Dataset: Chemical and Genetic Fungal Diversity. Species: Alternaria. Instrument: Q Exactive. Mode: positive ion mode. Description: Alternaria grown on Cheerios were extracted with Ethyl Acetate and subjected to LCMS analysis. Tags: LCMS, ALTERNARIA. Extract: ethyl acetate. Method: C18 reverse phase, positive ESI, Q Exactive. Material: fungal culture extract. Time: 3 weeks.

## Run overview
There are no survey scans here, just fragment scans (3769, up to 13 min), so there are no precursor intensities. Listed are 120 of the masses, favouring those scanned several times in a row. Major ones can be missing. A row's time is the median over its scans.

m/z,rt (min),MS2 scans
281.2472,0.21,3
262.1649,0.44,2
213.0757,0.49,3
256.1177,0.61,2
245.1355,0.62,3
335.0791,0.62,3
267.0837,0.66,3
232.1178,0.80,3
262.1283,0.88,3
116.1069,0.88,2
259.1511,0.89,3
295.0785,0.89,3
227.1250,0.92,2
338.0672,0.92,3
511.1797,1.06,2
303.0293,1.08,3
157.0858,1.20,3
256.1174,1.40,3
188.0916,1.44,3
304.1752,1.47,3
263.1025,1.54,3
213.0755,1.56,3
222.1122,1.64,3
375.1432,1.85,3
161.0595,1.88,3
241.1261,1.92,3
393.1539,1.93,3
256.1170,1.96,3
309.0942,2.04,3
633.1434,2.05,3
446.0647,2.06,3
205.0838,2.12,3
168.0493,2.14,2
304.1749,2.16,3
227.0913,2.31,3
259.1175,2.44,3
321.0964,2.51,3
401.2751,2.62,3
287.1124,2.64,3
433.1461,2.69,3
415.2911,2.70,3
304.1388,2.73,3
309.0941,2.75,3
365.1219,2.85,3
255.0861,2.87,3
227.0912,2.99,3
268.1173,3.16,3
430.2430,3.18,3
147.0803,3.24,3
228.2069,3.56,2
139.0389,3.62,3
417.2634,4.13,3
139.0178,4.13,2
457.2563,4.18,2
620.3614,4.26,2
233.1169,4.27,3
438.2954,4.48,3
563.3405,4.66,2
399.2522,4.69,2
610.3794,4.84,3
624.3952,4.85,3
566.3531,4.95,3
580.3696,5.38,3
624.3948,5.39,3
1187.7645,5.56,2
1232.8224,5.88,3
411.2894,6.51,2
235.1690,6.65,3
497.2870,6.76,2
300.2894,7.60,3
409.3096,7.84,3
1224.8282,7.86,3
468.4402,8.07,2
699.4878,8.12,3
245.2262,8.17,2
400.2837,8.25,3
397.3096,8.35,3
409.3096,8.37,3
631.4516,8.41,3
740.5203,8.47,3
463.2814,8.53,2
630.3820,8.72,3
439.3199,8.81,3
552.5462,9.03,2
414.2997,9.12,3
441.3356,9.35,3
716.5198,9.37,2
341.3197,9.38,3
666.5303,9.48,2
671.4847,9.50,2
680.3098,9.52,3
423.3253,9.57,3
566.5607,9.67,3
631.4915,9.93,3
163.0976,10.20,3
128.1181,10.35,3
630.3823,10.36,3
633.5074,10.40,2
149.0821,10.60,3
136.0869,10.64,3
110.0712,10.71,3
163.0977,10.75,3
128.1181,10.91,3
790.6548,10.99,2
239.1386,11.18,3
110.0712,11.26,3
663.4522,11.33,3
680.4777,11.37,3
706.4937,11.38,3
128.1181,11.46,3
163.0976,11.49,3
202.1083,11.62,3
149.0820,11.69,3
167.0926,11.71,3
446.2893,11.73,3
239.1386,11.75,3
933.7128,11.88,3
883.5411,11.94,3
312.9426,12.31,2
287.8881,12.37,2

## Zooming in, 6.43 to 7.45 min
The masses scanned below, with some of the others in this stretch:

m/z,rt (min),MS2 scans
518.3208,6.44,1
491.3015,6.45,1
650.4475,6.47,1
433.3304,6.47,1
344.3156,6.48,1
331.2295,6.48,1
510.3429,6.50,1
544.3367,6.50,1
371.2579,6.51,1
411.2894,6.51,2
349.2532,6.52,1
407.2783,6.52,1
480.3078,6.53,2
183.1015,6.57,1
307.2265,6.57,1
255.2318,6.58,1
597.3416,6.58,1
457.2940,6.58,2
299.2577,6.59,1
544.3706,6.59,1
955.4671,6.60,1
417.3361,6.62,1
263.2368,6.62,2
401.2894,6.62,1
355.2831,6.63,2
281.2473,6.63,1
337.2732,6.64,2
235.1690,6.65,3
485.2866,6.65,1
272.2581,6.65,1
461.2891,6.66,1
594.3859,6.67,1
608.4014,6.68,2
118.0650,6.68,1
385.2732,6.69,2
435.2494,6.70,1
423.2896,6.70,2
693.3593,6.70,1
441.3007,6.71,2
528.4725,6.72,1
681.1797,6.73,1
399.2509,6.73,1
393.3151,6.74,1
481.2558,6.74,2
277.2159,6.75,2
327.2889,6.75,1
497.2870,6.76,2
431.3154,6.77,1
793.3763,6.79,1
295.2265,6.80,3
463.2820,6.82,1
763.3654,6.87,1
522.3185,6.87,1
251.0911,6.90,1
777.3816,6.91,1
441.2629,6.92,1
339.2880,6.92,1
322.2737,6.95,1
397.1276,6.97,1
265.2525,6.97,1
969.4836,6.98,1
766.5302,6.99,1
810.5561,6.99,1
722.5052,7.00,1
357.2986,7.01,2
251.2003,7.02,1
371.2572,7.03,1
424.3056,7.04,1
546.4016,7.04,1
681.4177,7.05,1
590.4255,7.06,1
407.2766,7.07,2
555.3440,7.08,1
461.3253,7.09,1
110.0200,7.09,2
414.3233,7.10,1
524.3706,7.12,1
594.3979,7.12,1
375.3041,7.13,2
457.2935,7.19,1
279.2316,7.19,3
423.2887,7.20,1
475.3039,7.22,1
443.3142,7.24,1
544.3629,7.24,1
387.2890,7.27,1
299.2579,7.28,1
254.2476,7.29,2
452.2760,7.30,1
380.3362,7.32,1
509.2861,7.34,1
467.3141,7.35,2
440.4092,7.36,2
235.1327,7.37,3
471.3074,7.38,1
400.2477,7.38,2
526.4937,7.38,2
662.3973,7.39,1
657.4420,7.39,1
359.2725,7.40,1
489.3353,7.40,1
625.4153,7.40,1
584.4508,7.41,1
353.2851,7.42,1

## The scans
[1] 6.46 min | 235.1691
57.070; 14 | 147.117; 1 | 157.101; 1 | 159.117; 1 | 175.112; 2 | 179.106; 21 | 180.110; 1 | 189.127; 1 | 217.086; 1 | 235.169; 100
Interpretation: C15H23O2+; most likely C15H22O2 as [M+H]+. No structure assigned.
Peak assignments:
  m/z 57.070 C4H9+
  m/z 147.117 C11H15+
  m/z 157.101 C12H13+
  m/z 159.117 C12H15+
  m/z 175.112 C12H15O+
  m/z 179.106 C11H15O2+
  m/z 189.127 C13H17O+
  m/z 235.169 C15H23O2+ (precursor)
Ranked candidates for C15H22O2 [M+H]+:
  3,5-Ditert-butyl-4-hydroxybenzaldehyde, CC(C)(C)c1cc(C=O)cc(C(C)(C)C)c1O, p=37%
  3,5-Di-tert-butylsalicylaldehyde, CC(C)(C)c1cc(C=O)c(O)c(C(C)(C)C)c1, p=19%
  3,5-Di-tert-butylbenzoic acid, CC(C)(C)c1cc(C(=O)O)cc(C(C)(C)C)c1, p=4%
  something else, p=40%

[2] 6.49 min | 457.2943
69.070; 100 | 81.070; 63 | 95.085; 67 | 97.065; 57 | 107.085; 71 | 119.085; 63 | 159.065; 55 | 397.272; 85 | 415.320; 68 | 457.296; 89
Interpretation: Composition C28H41O5+; not identified further. Class: Prenol lipids.
Peak assignments:
  m/z 69.070 C5H9+
  m/z 81.070 C6H9+
  m/z 95.085 C7H11+
  m/z 97.065 C6H9O+
  m/z 107.085 C8H11+
  m/z 119.085 C9H11+
  m/z 159.065 C7H11O4+
  m/z 457.296 C28H41O5+ (precursor)

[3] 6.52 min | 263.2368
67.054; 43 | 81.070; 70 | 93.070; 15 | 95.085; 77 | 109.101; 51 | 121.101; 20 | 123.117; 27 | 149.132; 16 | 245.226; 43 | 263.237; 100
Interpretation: Composition C18H31O+; not identified further. Class: Fatty Acyls.
Peak assignments:
  m/z 67.054 C5H7+
  m/z 81.070 C6H9+
  m/z 93.070 C7H9+
  m/z 95.085 C7H11+
  m/z 109.101 C8H13+
  m/z 123.117 C9H15+
  m/z 149.132 C11H17+
  m/z 245.226 C18H29+
  m/z 263.237 C18H31O+ (precursor)

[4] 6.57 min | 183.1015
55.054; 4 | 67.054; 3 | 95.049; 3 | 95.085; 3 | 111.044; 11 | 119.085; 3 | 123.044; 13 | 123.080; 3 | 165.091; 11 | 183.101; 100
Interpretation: C10H15O3+; most likely C10H14O3 as [M+H]+. No structure assigned.
Peak assignments:
  m/z 55.054 C4H7+
  m/z 67.054 C5H7+
  m/z 95.049 C6H7O+
  m/z 95.085 C7H11+
  m/z 111.044 C6H7O2+
  m/z 119.085 C9H11+
  m/z 123.044 C7H7O2+
  m/z 123.080 C8H11O+
  m/z 165.091 C10H13O2+
  m/z 183.101 C10H15O3+ (precursor)

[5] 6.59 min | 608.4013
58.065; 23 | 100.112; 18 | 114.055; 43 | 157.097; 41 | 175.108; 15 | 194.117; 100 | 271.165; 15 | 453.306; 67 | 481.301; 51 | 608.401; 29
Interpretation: C31H54N5O7+; most likely C31H53N5O7 as [M+H]+. No structure assigned. Class: Peptidomimetics.
Peak assignments:
  m/z 58.065 C3H8N+
  m/z 100.112 C6H14N+
  m/z 114.055 C5H8NO2+
  m/z 157.097 C7H13N2O2+
  m/z 175.108 C7H15N2O3+
  m/z 194.117 C11H16NO2+
  m/z 271.165 C13H23N2O4+
  m/z 453.306 C23H41N4O5+
  m/z 481.301 C24H41N4O6+
  m/z 608.401 C31H54N5O7+ (precursor)
Ranked candidates for C31H53N5O7 [M+H]+:
  CCC(C)C1NC(=O)C2CCCN2C(=O)C(C(C)CC)OC(=O)CCNC(=O)C(C)N(C)C(=O)C(C(C)CC)N(C)C1=O, p=7%
  CCC(C)C1N=C(O)C2CCCN2C(=O)C(CC(C)C)OC(=O)CCN=C(O)C(C)N(C)C(=O)C(C(C)CC)N(C)C1=O, p=6%
  something else, p=87%

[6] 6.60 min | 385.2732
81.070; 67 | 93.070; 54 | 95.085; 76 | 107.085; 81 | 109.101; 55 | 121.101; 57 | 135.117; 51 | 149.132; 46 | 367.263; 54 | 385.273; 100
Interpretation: Composition C25H37O3+; not identified further.
Peak assignments:
  m/z 81.070 C6H9+
  m/z 93.070 C7H9+
  m/z 95.085 C7H11+
  m/z 107.085 C8H11+
  m/z 109.101 C8H13+
  m/z 135.117 C10H15+
  m/z 149.132 C11H17+
  m/z 367.263 C25H35O2+
  m/z 385.273 C25H37O3+ (precursor)

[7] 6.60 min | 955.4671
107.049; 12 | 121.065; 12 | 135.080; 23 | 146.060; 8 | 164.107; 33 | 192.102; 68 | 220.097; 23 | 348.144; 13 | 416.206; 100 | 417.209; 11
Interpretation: Small ions: 164.107 C10H14NO+, 135.080 C9H11O+, 121.065 C8H9O+, 107.049 C7H7O+. No formula scored well. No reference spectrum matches.

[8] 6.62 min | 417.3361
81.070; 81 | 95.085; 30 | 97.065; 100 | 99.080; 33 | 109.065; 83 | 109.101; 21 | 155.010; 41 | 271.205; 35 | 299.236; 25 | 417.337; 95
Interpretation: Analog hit: testosterone 4-methylvalerate | CC(C)CCC(=O)OC1CCC2C3CCC4=CC(=O)CCC4(C)C3CCC12C | [M+H]+ | delta +30.0470 | +C2H6. Formula C27H44O3, [M+H]+. Treat the relationship as a lead only.
Peak assignments:
  m/z 81.070 C6H9+
  m/z 95.085 C7H11+
  m/z 97.065 C6H9O+
  m/z 99.080 C6H11O+
  m/z 109.065 C7H9O+
  m/z 109.101 C8H13+
  m/z 271.205 C19H27O+
  m/z 417.337 C27H45O3+ (precursor)

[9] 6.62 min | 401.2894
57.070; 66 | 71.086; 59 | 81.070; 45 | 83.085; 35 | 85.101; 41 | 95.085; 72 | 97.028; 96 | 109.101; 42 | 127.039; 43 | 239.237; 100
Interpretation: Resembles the [M+H]+ spectrum of a known compound (CCCCCCCCCCCCCCCC(=O)OCC(O)c1oc(O)c(O)c1O, m/z 415.2690); the precursor differs by +H2 -O. So [M+H]+ of C22H40O6. The scaffold is a hypothesis.
Peak assignments:
  m/z 57.070 C4H9+
  m/z 71.086 C5H11+
  m/z 81.070 C6H9+
  m/z 83.085 C6H11+
  m/z 85.101 C6H13+
  m/z 95.085 C7H11+
  m/z 97.028 C5H5O2+
  m/z 109.101 C8H13+
  m/z 127.039 C6H7O3+
  m/z 239.237 C16H31O+

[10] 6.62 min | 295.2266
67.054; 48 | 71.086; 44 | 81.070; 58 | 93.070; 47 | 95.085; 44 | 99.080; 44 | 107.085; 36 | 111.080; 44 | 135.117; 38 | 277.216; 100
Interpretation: Composition C18H31O3+; not identified further.
Peak assignments:
  m/z 67.054 C5H7+
  m/z 71.086 C5H11+
  m/z 81.070 C6H9+
  m/z 93.070 C7H9+
  m/z 95.085 C7H11+
  m/z 99.080 C6H11O+
  m/z 107.085 C8H11+
  m/z 111.080 C7H11O+
  m/z 135.117 C10H15+
  m/z 277.216 C18H29O2+

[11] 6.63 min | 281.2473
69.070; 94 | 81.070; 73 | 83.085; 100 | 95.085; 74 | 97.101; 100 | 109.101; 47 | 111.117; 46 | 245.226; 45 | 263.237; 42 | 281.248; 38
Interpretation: Composition C18H33O2+; not identified further. Class: Fatty Acyls.
Peak assignments:
  m/z 69.070 C5H9+
  m/z 81.070 C6H9+
  m/z 83.085 C6H11+
  m/z 95.085 C7H11+
  m/z 97.101 C7H13+
  m/z 109.101 C8H13+
  m/z 111.117 C8H15+
  m/z 245.226 C18H29+
  m/z 263.237 C18H31O+
  m/z 281.248 C18H33O2+ (precursor)

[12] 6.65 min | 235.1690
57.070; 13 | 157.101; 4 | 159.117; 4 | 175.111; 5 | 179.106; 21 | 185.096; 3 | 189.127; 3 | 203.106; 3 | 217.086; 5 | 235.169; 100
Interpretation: C15H23O2+; most likely C15H22O2 as [M+H]+. No structure assigned.
Peak assignments:
  m/z 57.070 C4H9+
  m/z 157.101 C12H13+
  m/z 159.117 C12H15+
  m/z 175.111 C12H15O+
  m/z 179.106 C11H15O2+
  m/z 189.127 C13H17O+
  m/z 235.169 C15H23O2+ (precursor)
Ranked candidates for C15H22O2 [M+H]+:
  3,5-Ditert-butyl-4-hydroxybenzaldehyde, CC(C)(C)c1cc(C=O)cc(C(C)(C)C)c1O, p=37%
  3,5-Di-tert-butylsalicylaldehyde, CC(C)(C)c1cc(C=O)c(O)c(C(C)(C)C)c1, p=19%
  3,5-Di-tert-butylbenzoic acid, CC(C)(C)c1cc(C(=O)O)cc(C(C)(C)C)c1, p=4%
  something else, p=40%

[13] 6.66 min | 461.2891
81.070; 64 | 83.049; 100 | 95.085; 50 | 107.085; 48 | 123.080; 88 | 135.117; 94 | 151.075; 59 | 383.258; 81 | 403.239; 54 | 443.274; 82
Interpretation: Composition C27H41O6+; not identified further.
Peak assignments:
  m/z 81.070 C6H9+
  m/z 83.049 C5H7O+
  m/z 95.085 C7H11+
  m/z 107.085 C8H11+
  m/z 123.080 C8H11O+
  m/z 135.117 C10H15+
  m/z 151.075 C9H11O2+
  m/z 383.258 C25H35O3+

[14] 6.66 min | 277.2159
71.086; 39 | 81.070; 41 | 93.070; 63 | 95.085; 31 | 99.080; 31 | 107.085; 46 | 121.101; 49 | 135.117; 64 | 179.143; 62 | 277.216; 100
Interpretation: Composition C18H29O2+; not identified further. Possibly formed in the source.
Peak assignments:
  m/z 71.086 C5H11+
  m/z 81.070 C6H9+
  m/z 93.070 C7H9+
  m/z 95.085 C7H11+
  m/z 99.080 C6H11O+
  m/z 107.085 C8H11+
  m/z 135.117 C10H15+
  m/z 179.143 C12H19O+
  m/z 277.216 C18H29O2+ (precursor)

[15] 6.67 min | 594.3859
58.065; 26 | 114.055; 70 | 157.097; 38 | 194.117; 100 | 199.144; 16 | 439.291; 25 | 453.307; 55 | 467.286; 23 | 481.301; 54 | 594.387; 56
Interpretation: C30H52N5O7+; most likely C30H51N5O7 as [M+H]+. No structure assigned. Class: Peptidomimetics.
Peak assignments:
  m/z 58.065 C3H8N+
  m/z 114.055 C5H8NO2+
  m/z 157.097 C7H13N2O2+
  m/z 194.117 C11H16NO2+
  m/z 199.144 C10H19N2O2+
  m/z 439.291 C22H39N4O5+
  m/z 453.307 C23H41N4O5+
  m/z 467.286 C23H39N4O6+
  m/z 481.301 C24H41N4O6+
  m/z 594.387 C30H52N5O7+ (precursor)
Ranked candidates for C30H51N5O7 [M+H]+:
  Destruxin B, CCC(C)C1N=C(O)C2CCCN2C(=O)C(CC(C)C)OC(=O)CCN=C(O)C(C)N(C)C(=O)C(C(C)C)N(C)C1=O, p=10%
  Bursaphelocide-B, CCC(C)C1N=C(O)C2CCCN2C(=O)C(C(C)CC)OC(=O)CCN=C(O)C(C)N(C)C(=O)C(C(C)C)N(C)C1=O, p=5%
  something else, p=85%

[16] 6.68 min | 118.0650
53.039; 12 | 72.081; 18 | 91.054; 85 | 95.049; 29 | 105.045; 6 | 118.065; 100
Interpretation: Composition C8H8N+; not identified further.
Peak assignments:
  m/z 53.039 C4H5+
  m/z 91.054 C7H7+
  m/z 118.065 C8H8N+ (precursor)

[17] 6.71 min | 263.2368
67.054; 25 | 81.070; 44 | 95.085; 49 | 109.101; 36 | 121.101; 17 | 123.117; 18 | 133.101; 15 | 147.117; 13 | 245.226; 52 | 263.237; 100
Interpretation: Composition C18H31O+; not identified further. Class: Fatty Acyls.
Peak assignments:
  m/z 67.054 C5H7+
  m/z 81.070 C6H9+
  m/z 95.085 C7H11+
  m/z 109.101 C8H13+
  m/z 123.117 C9H15+
  m/z 133.101 C10H13+
  m/z 147.117 C11H15+
  m/z 245.226 C18H29+
  m/z 263.237 C18H31O+ (precursor)

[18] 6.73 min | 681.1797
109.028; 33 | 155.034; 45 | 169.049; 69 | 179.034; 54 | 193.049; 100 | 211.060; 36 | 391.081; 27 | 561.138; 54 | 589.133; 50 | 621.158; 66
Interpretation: C34H33O15+; most likely C34H32O15 as [M+H]+. No structure assigned. Class: Benzopyrans.
Peak assignments:
  m/z 109.028 C6H5O2+
  m/z 155.034 C7H7O4+
  m/z 169.049 C8H9O4+
  m/z 179.034 C9H7O4+
  m/z 193.049 C10H9O4+
  m/z 211.060 C10H11O5+
  m/z 391.081 C22H15O7+
  m/z 561.138 C30H25O11+
  m/z 589.133 C31H25O12+
  m/z 621.158 C32H29O13+
Ranked candidates for C34H32O15 [M+H]+:
  COC(=O)C12Oc3c(c(O)cc(C)c3-c3ccc4c(c3O)C(=O)C3C(=O)CC(C)C(O)C3(C(=O)OC)O4)C(=O)C1C(=O)CCC2OC(C)=O, p=20%
  COC(=O)C12Oc3cc(C)c(-c4ccc(O)c5c4OC4(C(=O)OC)C(C(=O)CC(C)C4OC(C)=O)C5=O)c(O)c3C(=O)C1C(=O)CCC2O, p=11%
  something else, p=69%

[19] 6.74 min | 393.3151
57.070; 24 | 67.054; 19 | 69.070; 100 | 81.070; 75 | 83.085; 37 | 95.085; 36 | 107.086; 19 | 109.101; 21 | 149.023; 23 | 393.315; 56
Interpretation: C28H41O+; most likely C28H44O3 as [M+H-2H2O]+. No structure assigned. Class: Steroids and steroid derivatives.
Peak assignments:
  m/z 57.070 C4H9+
  m/z 67.054 C5H7+
  m/z 69.070 C5H9+
  m/z 81.070 C6H9+
  m/z 83.085 C6H11+
  m/z 95.085 C7H11+
  m/z 107.086 C8H11+
  m/z 109.101 C8H13+
  m/z 393.315 C28H41O+ (precursor)

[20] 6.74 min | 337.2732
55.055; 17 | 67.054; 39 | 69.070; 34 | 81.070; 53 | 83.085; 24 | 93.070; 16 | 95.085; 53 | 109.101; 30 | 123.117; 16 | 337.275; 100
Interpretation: Composition C21H37O3+; not identified further.
Peak assignments:
  m/z 55.055 C4H7+
  m/z 67.054 C5H7+
  m/z 69.070 C5H9+
  m/z 81.070 C6H9+
  m/z 83.085 C6H11+
  m/z 93.070 C7H9+
  m/z 95.085 C7H11+
  m/z 109.101 C8H13+
  m/z 123.117 C9H15+
  m/z 337.275 C21H37O3+ (precursor)

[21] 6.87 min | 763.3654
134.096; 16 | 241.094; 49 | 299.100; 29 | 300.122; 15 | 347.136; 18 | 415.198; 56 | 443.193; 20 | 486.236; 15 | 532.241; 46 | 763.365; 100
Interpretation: Small ions: 134.096 C9H12N+. No formula scored well. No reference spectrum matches.

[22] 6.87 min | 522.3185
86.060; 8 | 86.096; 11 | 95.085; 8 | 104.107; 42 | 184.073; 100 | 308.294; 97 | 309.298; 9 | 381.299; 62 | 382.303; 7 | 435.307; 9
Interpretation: Composition C25H49NO8P+; not identified further. Class: Glycerophospholipids.
Peak assignments:
  m/z 86.060 C4H8NO+
  m/z 86.096 C5H12N+
  m/z 95.085 C7H11+
  m/z 104.107 C5H14NO+
  m/z 184.073 C5H15NO4P+
  m/z 308.294 C20H38NO+
  m/z 381.299 C23H41O4+

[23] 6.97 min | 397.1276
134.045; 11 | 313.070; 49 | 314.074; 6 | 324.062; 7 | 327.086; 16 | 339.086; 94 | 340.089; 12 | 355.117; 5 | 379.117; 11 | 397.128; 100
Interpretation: C22H21O7+; most likely C22H20O7 as [M+H]+. No structure assigned. Class: Anthracenes.
Peak assignments:
  m/z 313.070 C17H13O6+
  m/z 327.086 C18H15O6+
  m/z 339.086 C19H15O6+
  m/z 355.117 C20H19O6+
  m/z 379.117 C22H19O6+
  m/z 397.128 C22H21O7+ (precursor)

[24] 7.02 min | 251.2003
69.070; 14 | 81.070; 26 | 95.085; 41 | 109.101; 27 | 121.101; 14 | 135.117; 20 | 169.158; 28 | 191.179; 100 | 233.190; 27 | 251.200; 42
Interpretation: C16H26O2, seen as [M+H]+. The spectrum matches Sclareolide, CC1(C)CCCC2(C)C1CCC1(C)OC(=O)CC12 (MSI level 2).
Peak assignments:
  m/z 69.070 C5H9+
  m/z 81.070 C6H9+
  m/z 95.085 C7H11+
  m/z 109.101 C8H13+
  m/z 135.117 C10H15+
  m/z 191.179 C14H23+
  m/z 233.190 C16H25O+
  m/z 251.200 C16H27O2+ (precursor)

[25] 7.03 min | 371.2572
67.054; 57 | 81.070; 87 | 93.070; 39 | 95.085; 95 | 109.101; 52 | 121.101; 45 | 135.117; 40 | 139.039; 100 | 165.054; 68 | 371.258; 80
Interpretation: Composition C24H35O3+; not identified further.
Peak assignments:
  m/z 67.054 C5H7+
  m/z 81.070 C6H9+
  m/z 93.070 C7H9+
  m/z 95.085 C7H11+
  m/z 109.101 C8H13+
  m/z 135.117 C10H15+
  m/z 139.039 C7H7O3+
  m/z 165.054 C9H9O3+
  m/z 371.258 C24H35O3+ (precursor)

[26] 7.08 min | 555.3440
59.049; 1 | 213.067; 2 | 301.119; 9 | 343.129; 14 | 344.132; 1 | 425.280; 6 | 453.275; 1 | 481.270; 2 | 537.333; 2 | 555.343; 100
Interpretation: C27H52N2NaO6S+; most likely C27H52N2O6S as [M+Na]+. No structure assigned. Class: Fatty Acyls.
Peak assignments:
  m/z 59.049 C3H7O+
  m/z 343.129 C13H24N2NaO5S+
  m/z 425.280 C21H42N2NaO3S+
  m/z 453.275 C22H42N2NaO4S+
  m/z 481.270 C23H42N2NaO5S+
  m/z 537.333 C27H50N2NaO5S+
  m/z 555.343 C27H52N2NaO6S+ (precursor)
Ranked candidates for C27H52N2O6S [M+Na]+:
  CCCCCCCCCCCCCC(O)CC(=O)SCCNC(=O)CCNC(=O)C(O)C(C)(C)CO (in silico), p=9%
  CC(C)CCCCCCCCCCC(O)CC(=O)SCCNC(=O)CCNC(=O)C(O)C(C)(C)CO (in silico), p=3%
  something else, p=88%

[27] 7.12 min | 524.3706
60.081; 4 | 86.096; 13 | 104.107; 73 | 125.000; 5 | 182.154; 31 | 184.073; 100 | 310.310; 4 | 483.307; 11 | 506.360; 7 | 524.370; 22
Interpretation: Level 3: LPC 18:0 | C26H54NO7P | [M+H]+.
Peak assignments:
  m/z 60.081 C3H10N+
  m/z 86.096 C5H12N+
  m/z 104.107 C5H14NO+
  m/z 125.000 C2H6O4P+
  m/z 182.154 C11H20NO+
  m/z 184.073 C5H15NO4P+
  m/z 310.310 C20H40NO+
  m/z 506.360 C26H53NO6P+
  m/z 524.370 C26H55NO7P+ (precursor)

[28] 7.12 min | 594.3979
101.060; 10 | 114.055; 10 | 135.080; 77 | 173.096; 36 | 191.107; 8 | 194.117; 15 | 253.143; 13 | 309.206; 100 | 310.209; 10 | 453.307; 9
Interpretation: C33H56NO8+; most likely C33H52O8 as [M+NH4]+. No structure assigned.
Peak assignments:
  m/z 101.060 C5H9O2+
  m/z 135.080 C9H11O+
  m/z 173.096 C12H13O+
  m/z 191.107 C12H15O2+
  m/z 194.117 C11H16NO2+
  m/z 253.143 C14H21O4+
  m/z 309.206 C18H29O4+
Ranked candidates for C33H52O8 [M+NH4]+:
  CCCCOCCOCC(O)COc1ccc(C(C)(C)c2ccc(OCC(O)COCCOCCCC)cc2)cc1 (in silico), p=21%
  something else, p=79%

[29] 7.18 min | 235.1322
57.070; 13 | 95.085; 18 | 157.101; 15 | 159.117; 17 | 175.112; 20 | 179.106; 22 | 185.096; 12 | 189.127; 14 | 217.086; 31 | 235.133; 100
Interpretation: Composition C14H19O3+; not identified further. Possibly formed in the source.
Peak assignments:
  m/z 57.070 C4H9+
  m/z 95.085 C7H11+
  m/z 157.101 C12H13+
  m/z 159.117 C12H15+
  m/z 175.112 C12H15O+
  m/z 179.106 C11H15O2+
  m/z 185.096 C13H13O+
  m/z 189.127 C13H17O+
  m/z 235.133 C14H19O3+ (precursor)

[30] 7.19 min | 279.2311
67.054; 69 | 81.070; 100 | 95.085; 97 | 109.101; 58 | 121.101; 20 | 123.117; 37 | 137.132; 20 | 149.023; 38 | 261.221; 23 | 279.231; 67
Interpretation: Composition C18H31O2+; not identified further. Class: Fatty Acyls.
Peak assignments:
  m/z 67.054 C5H7+
  m/z 81.070 C6H9+
  m/z 95.085 C7H11+
  m/z 109.101 C8H13+
  m/z 123.117 C9H15+
  m/z 137.132 C10H17+
  m/z 261.221 C18H29O+
  m/z 279.231 C18H31O2+ (precursor)

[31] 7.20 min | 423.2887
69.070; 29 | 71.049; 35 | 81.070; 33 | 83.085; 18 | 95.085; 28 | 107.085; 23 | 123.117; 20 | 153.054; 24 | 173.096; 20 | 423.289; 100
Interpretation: Composition C28H39O3+; not identified further.
Peak assignments:
  m/z 69.070 C5H9+
  m/z 71.049 C4H7O+
  m/z 81.070 C6H9+
  m/z 83.085 C6H11+
  m/z 95.085 C7H11+
  m/z 107.085 C8H11+
  m/z 123.117 C9H15+
  m/z 153.054 C8H9O3+
  m/z 173.096 C12H13O+
  m/z 423.289 C28H39O3+ (precursor)

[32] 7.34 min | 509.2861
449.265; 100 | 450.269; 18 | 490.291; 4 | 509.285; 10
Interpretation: C29H42NaO6+; most likely C29H42O6 as [M+Na]+. No structure assigned.
Peak assignments:
  m/z 449.265 C27H38NaO4+
  m/z 509.285 C29H42NaO6+ (precursor)

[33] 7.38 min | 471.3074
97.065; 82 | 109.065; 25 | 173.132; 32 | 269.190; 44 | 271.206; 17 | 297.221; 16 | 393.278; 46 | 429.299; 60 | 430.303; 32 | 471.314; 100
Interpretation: Small ions: 173.132 C13H17+, 109.065 C7H9O+, 97.065 C6H9O+. Tentative formulas, best first: C27H44NaO5+ 0.10. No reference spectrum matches.

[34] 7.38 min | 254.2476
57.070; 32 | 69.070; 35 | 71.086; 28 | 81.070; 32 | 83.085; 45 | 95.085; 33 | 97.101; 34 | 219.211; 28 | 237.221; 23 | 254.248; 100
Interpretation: Composition C16H32NO+; not identified further. Class: Fatty Acyls.
Peak assignments:
  m/z 57.070 C4H9+
  m/z 69.070 C5H9+
  m/z 71.086 C5H11+
  m/z 81.070 C6H9+
  m/z 83.085 C6H11+
  m/z 95.085 C7H11+
  m/z 97.101 C7H13+
  m/z 219.211 C16H27+
  m/z 237.221 C16H29O+
  m/z 254.248 C16H32NO+ (precursor)

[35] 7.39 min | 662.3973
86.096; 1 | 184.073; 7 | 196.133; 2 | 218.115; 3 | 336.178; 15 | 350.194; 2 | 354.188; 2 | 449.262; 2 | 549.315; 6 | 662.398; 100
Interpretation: Formula C33H57N3O9, ion [M+Na]+. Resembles Enniatin B (CC(C)C1OC(=O)C(C(C)C)N(C)C(=O)C(C(C)C)OC(=O)C(C(C)C)N(C)C(=O)C(C(C)C)OC(=O)C(C(C)C)N(C)C1=O) but not peak for peak; possibly an isomer. (Organic acids and derivatives > Peptidomimetics).
Peak assignments:
  m/z 86.096 C5H12N+
  m/z 196.133 C11H18NO2+
  m/z 218.115 C11H17NNaO2+
  m/z 336.178 C16H27NNaO5+
  m/z 449.262 C22H38N2NaO6+
  m/z 662.398 C33H57N3NaO9+ (precursor)

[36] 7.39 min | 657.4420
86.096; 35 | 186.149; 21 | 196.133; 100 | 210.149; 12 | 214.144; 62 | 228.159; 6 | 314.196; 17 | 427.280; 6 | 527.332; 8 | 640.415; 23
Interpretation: Appears at about the same time as scan 35, and together they fit one molecule, C33H57N3O9, as [M+Na]+ there and [M+NH4]+ here. Putatively Enniatin B (C33H57N3O9, [M+NH4]+): CC(C)C1OC(=O)C(C(C)C)N(C)C(=O)C(C(C)C)OC(=O)C(C(C)C)N(C)C(=O)C(C(C)C)OC(=O)C(C(C)C)N(C)C1=O. Compound class: Organic acids and derivatives > Peptidomimetics.
Peak assignments:
  m/z 86.096 C5H12N+
  m/z 186.149 C10H20NO2+
  m/z 196.133 C11H18NO2+
  m/z 210.149 C12H20NO2+
  m/z 214.144 C11H20NO3+
  m/z 228.159 C12H22NO3+
  m/z 314.196 C16H28NO5+
  m/z 427.280 C22H39N2O6+
  m/z 527.332 C27H47N2O8+
  m/z 640.415 C33H58N3O9+

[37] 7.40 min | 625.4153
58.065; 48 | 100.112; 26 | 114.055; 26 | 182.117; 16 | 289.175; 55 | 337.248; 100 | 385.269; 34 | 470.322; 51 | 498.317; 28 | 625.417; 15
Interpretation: C32H57N4O8+; most likely C32H56N4O8 as [M+H]+. No structure assigned. Class: Peptidomimetics.
Peak assignments:
  m/z 58.065 C3H8N+
  m/z 100.112 C6H14N+
  m/z 114.055 C5H8NO2+
  m/z 182.117 C10H16NO2+
  m/z 289.175 C13H25N2O5+
  m/z 337.248 C19H33N2O3+
  m/z 385.269 C20H37N2O5+
  m/z 470.322 C24H44N3O6+
  m/z 498.317 C25H44N3O7+
  m/z 625.417 C32H57N4O8+ (precursor)

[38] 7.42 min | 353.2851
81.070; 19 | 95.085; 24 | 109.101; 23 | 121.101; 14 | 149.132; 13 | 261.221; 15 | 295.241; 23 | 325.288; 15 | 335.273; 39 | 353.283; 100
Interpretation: Small ions: 149.132 C11H17+, 109.101 C8H13+, 95.085 C7H11+, 81.070 C6H9+. No formula scored well. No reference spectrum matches.

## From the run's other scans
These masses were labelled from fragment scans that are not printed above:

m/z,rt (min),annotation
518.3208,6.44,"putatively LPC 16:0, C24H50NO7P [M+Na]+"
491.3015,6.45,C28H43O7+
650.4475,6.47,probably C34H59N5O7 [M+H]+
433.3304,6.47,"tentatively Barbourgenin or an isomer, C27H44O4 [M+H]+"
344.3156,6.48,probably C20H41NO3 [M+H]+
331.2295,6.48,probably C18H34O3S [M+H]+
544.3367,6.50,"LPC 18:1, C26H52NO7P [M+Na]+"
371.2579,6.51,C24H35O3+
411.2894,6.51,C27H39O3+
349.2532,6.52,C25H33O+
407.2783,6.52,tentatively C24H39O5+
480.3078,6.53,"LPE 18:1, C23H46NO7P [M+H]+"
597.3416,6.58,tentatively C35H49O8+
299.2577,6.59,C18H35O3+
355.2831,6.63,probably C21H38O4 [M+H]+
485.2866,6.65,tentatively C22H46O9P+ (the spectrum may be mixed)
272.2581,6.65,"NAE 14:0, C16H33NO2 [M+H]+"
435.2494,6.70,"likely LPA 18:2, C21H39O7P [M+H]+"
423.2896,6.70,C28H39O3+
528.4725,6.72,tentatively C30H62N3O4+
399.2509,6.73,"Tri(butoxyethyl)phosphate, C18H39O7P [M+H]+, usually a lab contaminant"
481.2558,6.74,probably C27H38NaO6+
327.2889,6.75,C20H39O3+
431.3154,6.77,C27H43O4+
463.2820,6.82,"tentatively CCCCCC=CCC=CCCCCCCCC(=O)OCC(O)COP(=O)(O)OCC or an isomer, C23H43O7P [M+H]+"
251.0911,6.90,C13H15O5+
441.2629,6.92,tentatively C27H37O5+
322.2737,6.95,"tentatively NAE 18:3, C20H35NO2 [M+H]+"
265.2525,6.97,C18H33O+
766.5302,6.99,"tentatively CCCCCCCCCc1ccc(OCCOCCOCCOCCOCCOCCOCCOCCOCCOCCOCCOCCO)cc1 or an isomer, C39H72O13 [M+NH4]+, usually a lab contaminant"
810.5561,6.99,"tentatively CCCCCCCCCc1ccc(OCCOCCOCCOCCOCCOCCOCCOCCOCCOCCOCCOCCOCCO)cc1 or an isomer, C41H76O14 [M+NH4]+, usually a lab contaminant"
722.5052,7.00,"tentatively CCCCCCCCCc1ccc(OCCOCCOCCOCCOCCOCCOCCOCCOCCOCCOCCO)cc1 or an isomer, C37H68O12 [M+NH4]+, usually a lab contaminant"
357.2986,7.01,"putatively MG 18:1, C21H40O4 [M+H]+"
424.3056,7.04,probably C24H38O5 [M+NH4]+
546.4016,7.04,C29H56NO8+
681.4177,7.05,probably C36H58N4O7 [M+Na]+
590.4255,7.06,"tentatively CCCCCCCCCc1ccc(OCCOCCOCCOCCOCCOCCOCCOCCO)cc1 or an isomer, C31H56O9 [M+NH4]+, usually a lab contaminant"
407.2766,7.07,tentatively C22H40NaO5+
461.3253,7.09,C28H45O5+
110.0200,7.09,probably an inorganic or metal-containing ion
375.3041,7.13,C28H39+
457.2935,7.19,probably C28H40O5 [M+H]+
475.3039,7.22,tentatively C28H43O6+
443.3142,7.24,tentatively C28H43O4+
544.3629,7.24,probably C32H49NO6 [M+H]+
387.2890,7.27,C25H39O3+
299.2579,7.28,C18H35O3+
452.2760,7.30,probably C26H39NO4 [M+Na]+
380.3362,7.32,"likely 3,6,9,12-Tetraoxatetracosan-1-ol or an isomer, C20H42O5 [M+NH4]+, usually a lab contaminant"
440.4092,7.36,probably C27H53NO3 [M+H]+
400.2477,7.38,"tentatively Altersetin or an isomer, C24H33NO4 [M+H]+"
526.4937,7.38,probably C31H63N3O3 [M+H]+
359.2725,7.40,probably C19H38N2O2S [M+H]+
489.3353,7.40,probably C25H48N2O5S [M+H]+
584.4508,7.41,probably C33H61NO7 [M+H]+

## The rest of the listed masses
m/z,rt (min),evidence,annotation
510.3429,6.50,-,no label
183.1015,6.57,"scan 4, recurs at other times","probably C10H14O3 [M+H]+ (perhaps background, or a peak's tail)"
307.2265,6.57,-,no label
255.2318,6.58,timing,probably [M+H-NH3]+ of the molecule that gives 272.2581 (NAE 14:0)
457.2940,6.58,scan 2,C28H41O5+
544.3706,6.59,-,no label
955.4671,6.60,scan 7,no label
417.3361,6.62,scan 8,probably C27H44O3 [M+H]+
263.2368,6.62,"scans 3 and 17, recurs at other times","C18H31O+ (perhaps background, or a peak's tail)"
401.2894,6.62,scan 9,probably C22H40O6 [M+H]+
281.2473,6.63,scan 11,C18H33O2+
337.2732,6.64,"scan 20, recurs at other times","C21H37O3+ (perhaps background, or a peak's tail)"
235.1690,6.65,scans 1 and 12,probably C15H22O2 [M+H]+
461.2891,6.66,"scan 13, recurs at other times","C27H41O6+ (perhaps background, or a peak's tail)"
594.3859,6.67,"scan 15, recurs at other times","probably C30H51N5O7 [M+H]+ (perhaps background, or a peak's tail)"
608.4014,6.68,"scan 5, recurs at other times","probably C31H53N5O7 [M+H]+ (perhaps background, or a peak's tail)"
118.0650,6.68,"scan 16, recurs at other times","C8H8N+ (perhaps background, or a peak's tail)"
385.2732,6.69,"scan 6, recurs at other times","C25H37O3+ (perhaps background, or a peak's tail)"
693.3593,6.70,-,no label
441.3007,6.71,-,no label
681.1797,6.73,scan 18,probably C34H32O15 [M+H]+
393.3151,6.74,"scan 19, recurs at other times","probably C28H44O3 [M+H-2H2O]+ (perhaps background, or a peak's tail)"
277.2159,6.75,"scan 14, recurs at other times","C18H29O2+ (perhaps background, or a peak's tail)"
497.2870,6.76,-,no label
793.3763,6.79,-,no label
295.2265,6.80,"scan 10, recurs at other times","C18H31O3+ (perhaps background, or a peak's tail)"
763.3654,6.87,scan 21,no label
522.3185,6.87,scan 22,C25H49NO8P+
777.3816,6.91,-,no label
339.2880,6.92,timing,probably [M+H-H2O]+ of the molecule that gives 357.2986 (putatively MG 18:1)
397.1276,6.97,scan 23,probably C22H20O7 [M+H]+
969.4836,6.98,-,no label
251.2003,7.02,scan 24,"putatively Sclareolide, C16H26O2 [M+H]+"
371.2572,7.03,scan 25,C24H35O3+
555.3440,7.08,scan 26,probably C27H52N2O6S [M+Na]+
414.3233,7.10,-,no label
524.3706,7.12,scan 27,"LPC 18:0, C26H54NO7P [M+H]+"
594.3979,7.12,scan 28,probably C33H52O8 [M+NH4]+
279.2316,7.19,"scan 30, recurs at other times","C18H31O2+ (perhaps background, or a peak's tail)"
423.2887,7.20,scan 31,C28H39O3+
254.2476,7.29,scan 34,C16H32NO+
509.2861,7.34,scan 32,probably C29H42O6 [M+Na]+
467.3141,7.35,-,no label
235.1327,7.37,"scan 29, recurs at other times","C14H19O3+ (perhaps background, or a peak's tail)"
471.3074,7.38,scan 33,no label
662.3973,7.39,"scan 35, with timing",probably [M+Na]+ of the molecule that gives 657.4420 (putatively Enniatin B)
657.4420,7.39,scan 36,"putatively Enniatin B, C33H57N3O9 [M+NH4]+"
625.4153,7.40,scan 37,probably C32H56N4O8 [M+H]+
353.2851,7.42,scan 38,no label

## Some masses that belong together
- At 6.65 min, 2 masses probably come from one molecule, NAE 14:0 (C16H33NO2): 272.2581 [M+H]+ and 255.2318 [M+H-NH3]+.
- At 7.01 min, 2 masses probably come from one molecule, putatively MG 18:1 (C21H40O4): 357.2986 [M+H]+ and 339.2880 [M+H-H2O]+.
- At 7.39 min, 2 masses probably come from one molecule, putatively Enniatin B (C33H57N3O9): 657.4420 [M+NH4]+ and 662.3973 [M+Na]+.